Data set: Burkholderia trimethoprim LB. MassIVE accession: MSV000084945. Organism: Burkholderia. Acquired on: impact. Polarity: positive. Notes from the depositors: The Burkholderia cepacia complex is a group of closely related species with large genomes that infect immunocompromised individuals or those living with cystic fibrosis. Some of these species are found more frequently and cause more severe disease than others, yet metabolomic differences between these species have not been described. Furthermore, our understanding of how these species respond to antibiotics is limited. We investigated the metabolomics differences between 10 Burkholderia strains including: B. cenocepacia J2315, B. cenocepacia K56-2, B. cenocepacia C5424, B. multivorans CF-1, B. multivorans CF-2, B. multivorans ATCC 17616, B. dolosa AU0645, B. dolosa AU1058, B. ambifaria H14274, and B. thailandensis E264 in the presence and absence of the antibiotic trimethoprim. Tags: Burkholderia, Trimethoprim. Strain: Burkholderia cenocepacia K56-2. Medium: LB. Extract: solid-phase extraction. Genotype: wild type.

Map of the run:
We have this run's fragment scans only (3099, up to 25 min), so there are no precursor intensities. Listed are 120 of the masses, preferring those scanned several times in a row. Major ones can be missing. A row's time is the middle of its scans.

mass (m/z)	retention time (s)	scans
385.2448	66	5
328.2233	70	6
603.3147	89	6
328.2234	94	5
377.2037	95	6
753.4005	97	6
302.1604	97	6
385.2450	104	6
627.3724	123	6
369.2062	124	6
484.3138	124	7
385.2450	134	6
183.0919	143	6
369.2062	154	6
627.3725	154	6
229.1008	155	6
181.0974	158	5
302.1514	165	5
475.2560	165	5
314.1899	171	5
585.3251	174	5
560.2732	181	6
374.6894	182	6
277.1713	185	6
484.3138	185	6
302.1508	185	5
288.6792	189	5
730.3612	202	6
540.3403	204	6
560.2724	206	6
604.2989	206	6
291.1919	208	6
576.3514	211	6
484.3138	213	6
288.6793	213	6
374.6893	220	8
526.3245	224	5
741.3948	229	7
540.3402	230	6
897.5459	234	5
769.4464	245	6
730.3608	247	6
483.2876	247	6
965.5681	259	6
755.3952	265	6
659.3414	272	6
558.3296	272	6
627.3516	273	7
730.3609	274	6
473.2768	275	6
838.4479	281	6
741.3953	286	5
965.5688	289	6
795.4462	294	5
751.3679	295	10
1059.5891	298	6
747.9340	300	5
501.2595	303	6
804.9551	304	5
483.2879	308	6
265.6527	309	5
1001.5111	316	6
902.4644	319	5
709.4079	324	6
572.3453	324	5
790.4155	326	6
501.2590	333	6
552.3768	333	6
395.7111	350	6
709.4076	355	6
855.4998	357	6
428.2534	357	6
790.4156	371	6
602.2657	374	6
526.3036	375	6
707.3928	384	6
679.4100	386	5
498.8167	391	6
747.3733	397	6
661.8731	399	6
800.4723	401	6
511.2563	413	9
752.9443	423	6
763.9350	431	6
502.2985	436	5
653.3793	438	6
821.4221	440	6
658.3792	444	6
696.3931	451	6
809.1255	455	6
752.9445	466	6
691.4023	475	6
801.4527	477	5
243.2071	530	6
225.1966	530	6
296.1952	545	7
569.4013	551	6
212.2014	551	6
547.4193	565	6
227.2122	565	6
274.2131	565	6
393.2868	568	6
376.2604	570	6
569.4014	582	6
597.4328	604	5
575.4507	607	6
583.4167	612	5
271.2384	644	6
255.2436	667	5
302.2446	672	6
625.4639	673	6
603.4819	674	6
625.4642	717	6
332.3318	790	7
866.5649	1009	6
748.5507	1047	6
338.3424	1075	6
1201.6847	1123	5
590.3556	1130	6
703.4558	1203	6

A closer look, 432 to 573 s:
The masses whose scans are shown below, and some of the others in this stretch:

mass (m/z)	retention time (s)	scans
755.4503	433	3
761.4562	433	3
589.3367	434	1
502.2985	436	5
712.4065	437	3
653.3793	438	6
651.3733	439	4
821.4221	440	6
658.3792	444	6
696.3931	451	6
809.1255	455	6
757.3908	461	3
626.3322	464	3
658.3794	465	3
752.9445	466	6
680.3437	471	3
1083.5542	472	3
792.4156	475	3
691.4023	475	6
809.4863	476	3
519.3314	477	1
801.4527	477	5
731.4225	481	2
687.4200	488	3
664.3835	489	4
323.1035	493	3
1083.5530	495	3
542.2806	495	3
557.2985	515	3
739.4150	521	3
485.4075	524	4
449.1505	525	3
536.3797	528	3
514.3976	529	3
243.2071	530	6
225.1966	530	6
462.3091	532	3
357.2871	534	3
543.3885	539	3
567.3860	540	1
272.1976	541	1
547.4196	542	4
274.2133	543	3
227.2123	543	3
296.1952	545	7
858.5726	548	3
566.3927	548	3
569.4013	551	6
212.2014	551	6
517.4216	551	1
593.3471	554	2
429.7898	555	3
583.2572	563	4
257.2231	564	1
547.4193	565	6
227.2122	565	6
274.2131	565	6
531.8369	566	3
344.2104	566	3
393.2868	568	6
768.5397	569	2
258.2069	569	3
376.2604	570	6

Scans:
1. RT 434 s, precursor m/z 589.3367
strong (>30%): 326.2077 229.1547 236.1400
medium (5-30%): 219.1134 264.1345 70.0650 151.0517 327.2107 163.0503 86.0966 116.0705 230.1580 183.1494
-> C29H45N6O7+; most likely C29H44N6O7 as [M+H]+. No structure assigned. (p = 0.85).
Peaks: 70.0650 = C4H8N+ | 86.0966 = C5H12N+ | 116.0705 = C5H10NO2+ | 163.0503 = C8H7N2O2+ | 219.1134 = C12H15N2O2+ | 229.1547 = C11H21N2O3+ | 236.1400 = C12H18N3O2+ | 264.1345 = C13H18N3O3+ | 326.2077 = C16H28N3O4+

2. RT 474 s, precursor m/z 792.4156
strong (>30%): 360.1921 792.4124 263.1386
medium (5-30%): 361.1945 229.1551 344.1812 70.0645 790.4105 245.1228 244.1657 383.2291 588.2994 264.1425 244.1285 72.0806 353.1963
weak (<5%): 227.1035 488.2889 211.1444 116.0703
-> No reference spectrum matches. No confident formula. Low-mass fragments fit 72.0806 C4H10N+, 70.0645 C4H8N+.

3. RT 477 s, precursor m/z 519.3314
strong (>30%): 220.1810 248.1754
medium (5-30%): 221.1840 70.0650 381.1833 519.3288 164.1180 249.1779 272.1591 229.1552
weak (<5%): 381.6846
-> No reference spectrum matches. No confident formula. Low-mass fragments fit 164.1180 C9H14N3+, 70.0650 C4H8N+.

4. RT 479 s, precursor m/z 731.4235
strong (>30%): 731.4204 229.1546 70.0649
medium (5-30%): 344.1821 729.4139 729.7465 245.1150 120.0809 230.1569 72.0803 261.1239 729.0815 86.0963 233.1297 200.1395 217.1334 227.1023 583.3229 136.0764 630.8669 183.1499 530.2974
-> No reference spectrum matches. No confident formula. Low-mass fragments fit 120.0809 C8H10N+, 86.0963 C5H12N+, 72.0803 C4H10N+, 70.0649 C4H8N+. Possible markers: 120.0809 (phenylalanine immonium), 86.0963 (leucine or isoleucine immonium), 70.0649 (proline immonium).

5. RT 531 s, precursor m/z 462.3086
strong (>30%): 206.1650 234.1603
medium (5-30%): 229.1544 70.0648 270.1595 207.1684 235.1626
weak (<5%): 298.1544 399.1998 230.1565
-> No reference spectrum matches. No confident formula. Low-mass fragments fit 70.0648 C4H8N+.

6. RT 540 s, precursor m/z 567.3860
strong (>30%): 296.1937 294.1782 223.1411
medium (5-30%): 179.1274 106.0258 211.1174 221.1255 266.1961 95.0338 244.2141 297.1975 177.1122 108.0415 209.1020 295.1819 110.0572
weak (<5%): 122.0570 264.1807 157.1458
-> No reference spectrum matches. Ranked ion formulas (unconfirmed): C27H55N2O10+, score 0.17.

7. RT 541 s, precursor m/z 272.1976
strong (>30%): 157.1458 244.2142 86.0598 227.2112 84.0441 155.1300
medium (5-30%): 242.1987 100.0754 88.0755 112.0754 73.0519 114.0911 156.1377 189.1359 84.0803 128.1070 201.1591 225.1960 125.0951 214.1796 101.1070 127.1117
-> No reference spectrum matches. No confident formula. Low-mass fragments fit 128.1070 C7H14NO+, 127.1117 C8H15O+, 114.0911 C6H12NO+, 112.0754 C6H10NO+, 101.1070 C5H13N2+, 100.0754 C5H10NO+, 88.0755 C4H10NO+, 86.0598 C4H8NO+, 84.0803 C5H10N+, 84.0441 C4H6NO+. Possible markers: 84.0441 (glutamate or glutamine fragment).

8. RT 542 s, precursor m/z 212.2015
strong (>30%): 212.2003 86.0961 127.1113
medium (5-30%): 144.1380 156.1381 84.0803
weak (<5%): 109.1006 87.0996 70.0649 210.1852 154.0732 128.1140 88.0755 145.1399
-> C13H26NO+; most likely C13H25NO as [M+H]+. No structure assigned. (p = 0.94).
Ranked candidates for C13H25NO [M+H]+: C=CCCCNC(=O)CCCCCCC (in silico) 12% | 1-(2-methylpyrrolidin-1-yl)octan-1-one, CCCCCCCC(=O)N1CCCC1C 4% | none of these 84%
Peaks: 70.0649 = C4H8N+ | 84.0803 = C5H10N+ | 86.0961 = C5H12N+ | 88.0755 = C4H10NO+ | 109.1006 = C8H13+ | 127.1113 = C8H15O+ | 144.1380 = C8H18NO+ | 156.1381 = C9H18NO+ | 212.2003 = C13H26NO+ precursor

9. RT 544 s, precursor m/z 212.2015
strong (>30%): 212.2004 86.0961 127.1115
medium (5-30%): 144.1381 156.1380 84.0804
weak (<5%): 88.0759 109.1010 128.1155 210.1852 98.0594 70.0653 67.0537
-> C13H26NO+; most likely C13H25NO as [M+H]+. No structure assigned. (p = 0.94).
Ranked candidates for C13H25NO [M+H]+: C=CCCCNC(=O)CCCCCCC (in silico) 12% | 1-(2-methylpyrrolidin-1-yl)octan-1-one, CCCCCCCC(=O)N1CCCC1C 4% | none of these 84%
Peaks: 70.0653 = C4H8N+ | 84.0804 = C5H10N+ | 86.0961 = C5H12N+ | 88.0759 = C4H10NO+ | 98.0594 = C5H8NO+ | 109.1010 = C8H13+ | 127.1115 = C8H15O+ | 144.1381 = C8H18NO+ | 156.1380 = C9H18NO+ | 212.2004 = C13H26NO+ precursor

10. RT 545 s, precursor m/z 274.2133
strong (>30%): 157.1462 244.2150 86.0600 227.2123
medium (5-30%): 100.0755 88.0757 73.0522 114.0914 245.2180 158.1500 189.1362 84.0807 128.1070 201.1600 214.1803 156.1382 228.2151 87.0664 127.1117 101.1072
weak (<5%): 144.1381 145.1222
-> Level 2: Fragin | C13H27N3O3 | [M+H]+ | CCCCCCCC(=O)NCC(C(C)C)[N+]([O-])=NO. Belongs to Organic nitrogen compounds > Organonitrogen compounds.
Peaks: 84.0807 = C5H10N+ | 86.0600 = C4H8NO+ | 88.0757 = C4H10NO+ | 100.0755 = C5H10NO+ | 101.1072 = C5H13N2+ | 114.0914 = C6H12NO+ | 127.1117 = C8H15O+ (*C(=O)CCCCCCC) | 128.1070 = C7H14NO+ | 144.1381 = C8H18NO+ (*NC(=O)CCCCCCC) | 145.1222 = C8H17O2+ | 156.1382 = C9H18NO+ (*CNC(=O)CCCCCCC) | 201.1600 = C10H21N2O2+ | 214.1803 = C12H24NO2+

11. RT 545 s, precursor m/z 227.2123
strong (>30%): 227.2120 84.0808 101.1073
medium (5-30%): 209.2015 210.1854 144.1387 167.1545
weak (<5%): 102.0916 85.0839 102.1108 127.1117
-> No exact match. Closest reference: a known compound, CCCCCCCC(=O)NCCCCCN ([M+H]+ 229.2274), shifted by -2.0157 (-H2). So [M+H]+ of C13H26N2O. The link is tentative.
Peaks: 84.0808 = C5H10N+ | 101.1073 = C5H13N2+ | 127.1117 = C8H15O+ | 144.1387 = C8H18NO+ | 210.1854 = C13H24NO+ | 227.2120 = C13H27N2O+ precursor

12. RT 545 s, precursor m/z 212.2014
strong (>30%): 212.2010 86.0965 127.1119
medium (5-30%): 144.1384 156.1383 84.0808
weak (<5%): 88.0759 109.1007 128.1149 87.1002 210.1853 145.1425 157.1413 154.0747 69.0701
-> C13H26NO+; most likely C13H25NO as [M+H]+. No structure assigned. (p = 0.94).
Ranked candidates for C13H25NO [M+H]+: C=CCCCNC(=O)CCCCCCC (in silico) 12% | 1-(2-methylpyrrolidin-1-yl)octan-1-one, CCCCCCCC(=O)N1CCCC1C 4% | none of these 84%
Peaks: 84.0808 = C5H10N+ | 86.0965 = C5H12N+ | 88.0759 = C4H10NO+ | 109.1007 = C8H13+ | 127.1119 = C8H15O+ | 144.1384 = C8H18NO+ | 156.1383 = C9H18NO+ | 212.2010 = C13H26NO+ precursor

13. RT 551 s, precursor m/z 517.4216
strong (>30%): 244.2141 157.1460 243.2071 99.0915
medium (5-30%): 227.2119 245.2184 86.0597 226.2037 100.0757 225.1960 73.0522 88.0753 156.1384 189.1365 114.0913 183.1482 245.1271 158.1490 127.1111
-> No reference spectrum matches. Ranked ion formulas (unconfirmed): C28H57N2O6+, score 0.29. Low-mass fragments fit 156.1384 C9H18NO+, 114.0913 C6H12NO+, 100.0757 C5H10NO+, 99.0915 C5H11N2+, 88.0753 C4H10NO+, 86.0597 C4H8NO+.

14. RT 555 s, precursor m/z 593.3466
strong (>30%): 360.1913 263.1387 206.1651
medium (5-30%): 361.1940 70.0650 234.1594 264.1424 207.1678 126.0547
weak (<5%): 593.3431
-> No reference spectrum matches. No confident formula. Low-mass fragments fit 126.0547 C6H8NO2+, 70.0650 C4H8N+. Possible markers: 70.0650 (proline immonium).

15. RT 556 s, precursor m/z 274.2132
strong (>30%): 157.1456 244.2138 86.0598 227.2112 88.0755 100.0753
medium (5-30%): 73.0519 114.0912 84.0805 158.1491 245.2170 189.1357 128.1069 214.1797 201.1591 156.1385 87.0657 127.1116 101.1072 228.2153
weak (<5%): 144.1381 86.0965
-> Fragin, C13H27N3O3, [M+H]+, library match (level 2). SMILES CCCCCCCC(=O)NCC(C(C)C)[N+]([O-])=NO.
Peaks: 84.0805 = C5H10N+ | 86.0598 = C4H8NO+ | 86.0965 = C5H12N+ | 88.0755 = C4H10NO+ | 100.0753 = C5H10NO+ | 101.1072 = C5H13N2+ | 114.0912 = C6H12NO+ | 127.1116 = C8H15O+ (*C(=O)CCCCCCC) | 128.1069 = C7H14NO+ | 144.1381 = C8H18NO+ (*NC(=O)CCCCCCC) | 156.1385 = C9H18NO+ (*CNC(=O)CCCCCCC) | 201.1591 = C10H21N2O2+ | 214.1797 = C12H24NO2+

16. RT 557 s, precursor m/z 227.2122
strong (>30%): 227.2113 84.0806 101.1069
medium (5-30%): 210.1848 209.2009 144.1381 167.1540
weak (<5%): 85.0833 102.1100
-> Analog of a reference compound (CCCCCCCC(=O)NCCCCCN); mass difference -2.0157, -H2. Likely C13H26N2O, observed as [M+H]+. Likely change: two fewer hydrogens (one more ring or double bond). Treat the relationship as a lead only.
Peaks: 84.0806 = C5H10N+ | 101.1069 = C5H13N2+ | 144.1381 = C8H18NO+ | 210.1848 = C13H24NO+ | 227.2113 = C13H27N2O+ precursor

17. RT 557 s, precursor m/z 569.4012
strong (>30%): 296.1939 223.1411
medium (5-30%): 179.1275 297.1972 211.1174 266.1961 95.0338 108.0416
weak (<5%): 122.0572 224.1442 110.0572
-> Tentative composition C26H54N6NaO6+. (p = 0.76).
Peaks: 95.0338 = C2H7O4+ | 108.0416 = C4H7NNaO+ | 122.0572 = C5H9NNaO+ | 211.1174 = C8H19O6+ | 223.1411 = C10H20N2NaO2+ | 266.1961 = C12H28NO5+ | 296.1939 = C13H27N3NaO3+

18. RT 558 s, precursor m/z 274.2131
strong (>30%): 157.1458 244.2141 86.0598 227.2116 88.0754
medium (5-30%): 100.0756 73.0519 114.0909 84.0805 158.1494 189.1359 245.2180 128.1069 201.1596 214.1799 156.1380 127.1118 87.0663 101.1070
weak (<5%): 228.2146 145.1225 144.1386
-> [M+H]+ of Fragin (C13H27N3O3); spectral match. CCCCCCCC(=O)NCC(C(C)C)[N+]([O-])=NO.
Peaks: 84.0805 = C5H10N+ | 86.0598 = C4H8NO+ | 88.0754 = C4H10NO+ | 100.0756 = C5H10NO+ | 101.1070 = C5H13N2+ | 114.0909 = C6H12NO+ | 127.1118 = C8H15O+ (*C(=O)CCCCCCC) | 128.1069 = C7H14NO+ | 144.1386 = C8H18NO+ (*NC(=O)CCCCCCC) | 145.1225 = C8H17O2+ | 156.1380 = C9H18NO+ (*CNC(=O)CCCCCCC) | 201.1596 = C10H21N2O2+ | 214.1799 = C12H24NO2+

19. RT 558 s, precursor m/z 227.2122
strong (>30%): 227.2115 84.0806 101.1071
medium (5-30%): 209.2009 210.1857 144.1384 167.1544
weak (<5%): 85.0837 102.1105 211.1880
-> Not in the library, but it fragments like a known compound (CCCCCCCC(=O)NCCCCCN) offset by -2.0157 = -H2. So [M+H]+ of C13H26N2O. Suggests two fewer hydrogens (one more ring or double bond). The scaffold is a hypothesis.
Peaks: 84.0806 = C5H10N+ | 101.1071 = C5H13N2+ | 144.1384 = C8H18NO+ | 210.1857 = C13H24NO+ | 227.2115 = C13H27N2O+ precursor

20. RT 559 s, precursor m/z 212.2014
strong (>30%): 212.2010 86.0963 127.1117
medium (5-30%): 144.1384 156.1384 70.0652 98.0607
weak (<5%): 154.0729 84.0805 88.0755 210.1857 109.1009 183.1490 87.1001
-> C13H26NO+; most likely C13H25NO as [M+H]+. No structure assigned. (p = 0.93).
Ranked candidates for C13H25NO [M+H]+: C=CCCCNC(=O)CCCCCCC (in silico) 12% | 1-(2-methylpyrrolidin-1-yl)octan-1-one, CCCCCCCC(=O)N1CCCC1C 4% | none of these 84%
Peaks: 70.0652 = C4H8N+ | 84.0805 = C5H10N+ | 86.0963 = C5H12N+ | 88.0755 = C4H10NO+ | 98.0607 = C5H8NO+ | 109.1009 = C8H13+ | 127.1117 = C8H15O+ | 144.1384 = C8H18NO+ | 156.1384 = C9H18NO+ | 212.2010 = C13H26NO+ precursor

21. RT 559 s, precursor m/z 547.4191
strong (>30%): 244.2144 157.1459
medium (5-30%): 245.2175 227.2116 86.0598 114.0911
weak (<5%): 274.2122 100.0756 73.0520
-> Comes out with scan 15, and together they fit one molecule, C13H27N3O3, as [M+H]+ there and [2M+H]+ here. So this ion is probably C26H55N6O6+.
Peaks: 86.0598 = C4H8NO+ | 114.0911 = C6H12NO+ | 227.2116 = C13H27N2O+ | 274.2122 = C13H28N3O3+

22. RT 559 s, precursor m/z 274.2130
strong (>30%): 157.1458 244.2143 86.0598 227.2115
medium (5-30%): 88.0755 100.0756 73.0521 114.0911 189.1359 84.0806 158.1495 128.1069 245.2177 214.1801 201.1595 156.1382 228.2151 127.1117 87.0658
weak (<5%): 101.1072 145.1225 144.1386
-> [M+H]+, C13H27N3O3, CC(C)C(CNC(=O)CCCCCCC)[N+]([O-])=NO, Fragin [level 2]. Belongs to Organic nitrogen compounds > Organonitrogen compounds.
Peaks: 84.0806 = C5H10N+ | 86.0598 = C4H8NO+ | 88.0755 = C4H10NO+ | 100.0756 = C5H10NO+ | 101.1072 = C5H13N2+ | 114.0911 = C6H12NO+ | 127.1117 = C8H15O+ (*C(=O)CCCCCCC) | 128.1069 = C7H14NO+ | 144.1386 = C8H18NO+ (*NC(=O)CCCCCCC) | 145.1225 = C8H17O2+ | 156.1382 = C9H18NO+ (*CNC(=O)CCCCCCC) | 201.1595 = C10H21N2O2+ | 214.1801 = C12H24NO2+

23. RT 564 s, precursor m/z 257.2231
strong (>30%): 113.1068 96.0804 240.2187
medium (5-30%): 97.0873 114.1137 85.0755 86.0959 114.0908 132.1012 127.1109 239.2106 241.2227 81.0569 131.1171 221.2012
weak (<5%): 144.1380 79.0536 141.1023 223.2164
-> Tentative composition C14H29N2O2+. (p = 0.79).
Peaks: 79.0536 = C6H7+ | 85.0755 = C4H9N2+ | 86.0959 = C5H12N+ | 96.0804 = C6H10N+ | 113.1068 = C6H13N2+ | 114.0908 = C6H12NO+ | 127.1109 = C8H15O+ | 131.1171 = C6H15N2O+ | 132.1012 = C6H14NO2+ | 144.1380 = C8H18NO+ | 221.2012 = C14H25N2+

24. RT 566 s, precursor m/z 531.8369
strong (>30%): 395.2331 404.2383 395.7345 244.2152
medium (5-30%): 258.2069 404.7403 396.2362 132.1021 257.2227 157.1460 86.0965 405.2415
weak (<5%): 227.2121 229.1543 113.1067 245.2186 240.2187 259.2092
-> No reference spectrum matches. No confident formula. Low-mass fragments fit 132.1021 C6H14NO2+, 86.0965 C5H12N+.

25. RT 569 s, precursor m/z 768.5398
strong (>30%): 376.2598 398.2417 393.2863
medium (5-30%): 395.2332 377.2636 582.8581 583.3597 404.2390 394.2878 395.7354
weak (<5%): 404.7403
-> Tentatively CC(C)(C)C(=O)Nc1cc(NC(=O)C(C)(C)C)cc(NC(=O)C(C)(C)C)c1 (C21H33N3O3, [2M+NH4]+). This ion alone may not settle the call. (p = 0.54).
Peaks: 376.2598 = C21H34N3O3+ | 393.2863 = C21H37N4O3+ | 395.2332 = C24H31N2O3+ | 404.2390 = C19H30N7O3+ | 583.3597 = C31H47N6O5+

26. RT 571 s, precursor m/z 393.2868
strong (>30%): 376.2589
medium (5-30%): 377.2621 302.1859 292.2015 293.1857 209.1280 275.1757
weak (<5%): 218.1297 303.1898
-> Elutes with scan 25, and the two masses fit one molecule, C21H33N3O3, as [2M+NH4]+ there and [M+NH4]+ here. Tentatively CC(C)(C)C(=O)Nc1cc(NC(=O)C(C)(C)C)cc(NC(=O)C(C)(C)C)c1 or a related isomer (C21H33N3O3, [M+NH4]+). (p = 0.52). Class: Benzene and substituted derivatives.
Ranked candidates for C21H33N3O3 [M+NH4]+: CC(C)(C)C(=O)Nc1cc(NC(=O)C(C)(C)C)cc(NC(=O)C(C)(C)C)c1 43% | N-[3,5-bis(2-methylbutanoylamino)phenyl]-2-methylbutanamide, CCC(C)C(=O)Nc1cc(NC(=O)C(C)CC)cc(NC(=O)C(C)CC)c1 5% | none of these 52%
Peaks: 209.1280 = C11H17N2O2+ | 275.1757 = C16H23N2O2+ | 292.2015 = C16H26N3O2+ | 293.1857 = C16H25N2O3+ | 376.2589 = C21H34N3O3+

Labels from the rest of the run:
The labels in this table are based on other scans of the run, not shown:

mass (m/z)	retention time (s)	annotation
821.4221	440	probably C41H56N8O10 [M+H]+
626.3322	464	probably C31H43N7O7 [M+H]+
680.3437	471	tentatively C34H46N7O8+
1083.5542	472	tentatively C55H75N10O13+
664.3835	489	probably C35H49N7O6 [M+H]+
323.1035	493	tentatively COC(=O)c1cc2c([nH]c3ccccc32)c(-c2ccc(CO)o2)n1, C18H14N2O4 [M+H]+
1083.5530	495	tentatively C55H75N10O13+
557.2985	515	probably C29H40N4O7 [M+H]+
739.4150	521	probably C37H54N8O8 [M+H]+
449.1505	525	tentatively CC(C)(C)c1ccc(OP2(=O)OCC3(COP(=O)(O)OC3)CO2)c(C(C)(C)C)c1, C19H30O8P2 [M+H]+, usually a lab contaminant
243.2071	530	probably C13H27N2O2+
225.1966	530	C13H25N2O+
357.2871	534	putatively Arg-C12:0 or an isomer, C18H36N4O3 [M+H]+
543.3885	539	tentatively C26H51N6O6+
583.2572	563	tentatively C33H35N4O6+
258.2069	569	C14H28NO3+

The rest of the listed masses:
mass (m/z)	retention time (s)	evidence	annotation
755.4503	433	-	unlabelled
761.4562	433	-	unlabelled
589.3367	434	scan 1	probably C29H44N6O7 [M+H]+
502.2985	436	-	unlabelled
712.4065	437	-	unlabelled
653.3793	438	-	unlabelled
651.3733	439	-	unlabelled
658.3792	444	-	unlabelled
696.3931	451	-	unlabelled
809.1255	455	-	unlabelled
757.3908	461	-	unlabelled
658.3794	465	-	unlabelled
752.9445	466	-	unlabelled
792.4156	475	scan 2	unlabelled
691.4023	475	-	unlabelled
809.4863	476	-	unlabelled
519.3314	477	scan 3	unlabelled
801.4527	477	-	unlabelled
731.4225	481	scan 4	unlabelled
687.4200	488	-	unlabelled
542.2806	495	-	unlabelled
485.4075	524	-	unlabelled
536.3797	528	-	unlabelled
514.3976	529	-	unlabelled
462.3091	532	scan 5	unlabelled
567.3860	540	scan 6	unlabelled
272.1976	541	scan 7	unlabelled
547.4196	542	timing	probably [2M+H]+ of the molecule that gives 274.2133 (putatively Fragin)
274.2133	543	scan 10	putatively Fragin, C13H27N3O3 [M+H]+
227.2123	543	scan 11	probably C13H26N2O [M+H]+
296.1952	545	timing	probably [M+Na]+ of the molecule that gives 274.2133 (putatively Fragin)
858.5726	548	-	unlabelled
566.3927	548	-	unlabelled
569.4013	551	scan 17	tentatively C26H54N6NaO6+
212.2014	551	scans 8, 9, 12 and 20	probably C13H25NO [M+H]+
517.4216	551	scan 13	unlabelled
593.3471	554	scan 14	unlabelled
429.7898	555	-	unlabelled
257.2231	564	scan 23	tentatively C14H29N2O2+
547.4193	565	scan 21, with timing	probably [2M+H]+ of the molecule that gives 274.2131 (putatively Fragin)
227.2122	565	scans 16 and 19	probably C13H26N2O [M+H]+
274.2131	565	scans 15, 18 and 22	putatively Fragin, C13H27N3O3 [M+H]+
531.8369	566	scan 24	unlabelled
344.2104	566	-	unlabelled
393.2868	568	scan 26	tentatively CC(C)(C)C(=O)Nc1cc(NC(=O)C(C)(C)C)cc(NC(=O)C(C)(C)C)c1 or an isomer, C21H33N3O3 [M+NH4]+, usually a lab contaminant
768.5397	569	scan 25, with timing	probably [2M+NH4]+ of the molecule that gives 393.2868 (C21H33N3O3), usually a lab contaminant
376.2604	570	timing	probably [M+H]+ of the molecule that gives 393.2868 (C21H33N3O3), usually a lab contaminant

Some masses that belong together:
- At 543 s, 3 masses probably come from one molecule, putatively Fragin (C13H27N3O3): 274.2133 [M+H]+, 296.1952 [M+Na]+ and 547.4196 [2M+H]+.
- At 565 s, 2 masses probably come from one molecule, putatively Fragin (C13H27N3O3): 274.2131 [M+H]+ and 547.4193 [2M+H]+.
- At 568 s, 3 masses probably come from one molecule, tentatively CC(C)(C)C(=O)Nc1cc(NC(=O)C(C)(C)C)cc(NC(=O)C(C)(C)C)c1 or an isomer (C21H33N3O3), usually a lab contaminant: 393.2868 [M+NH4]+, 376.2604 [M+H]+ and 768.5397 [2M+NH4]+.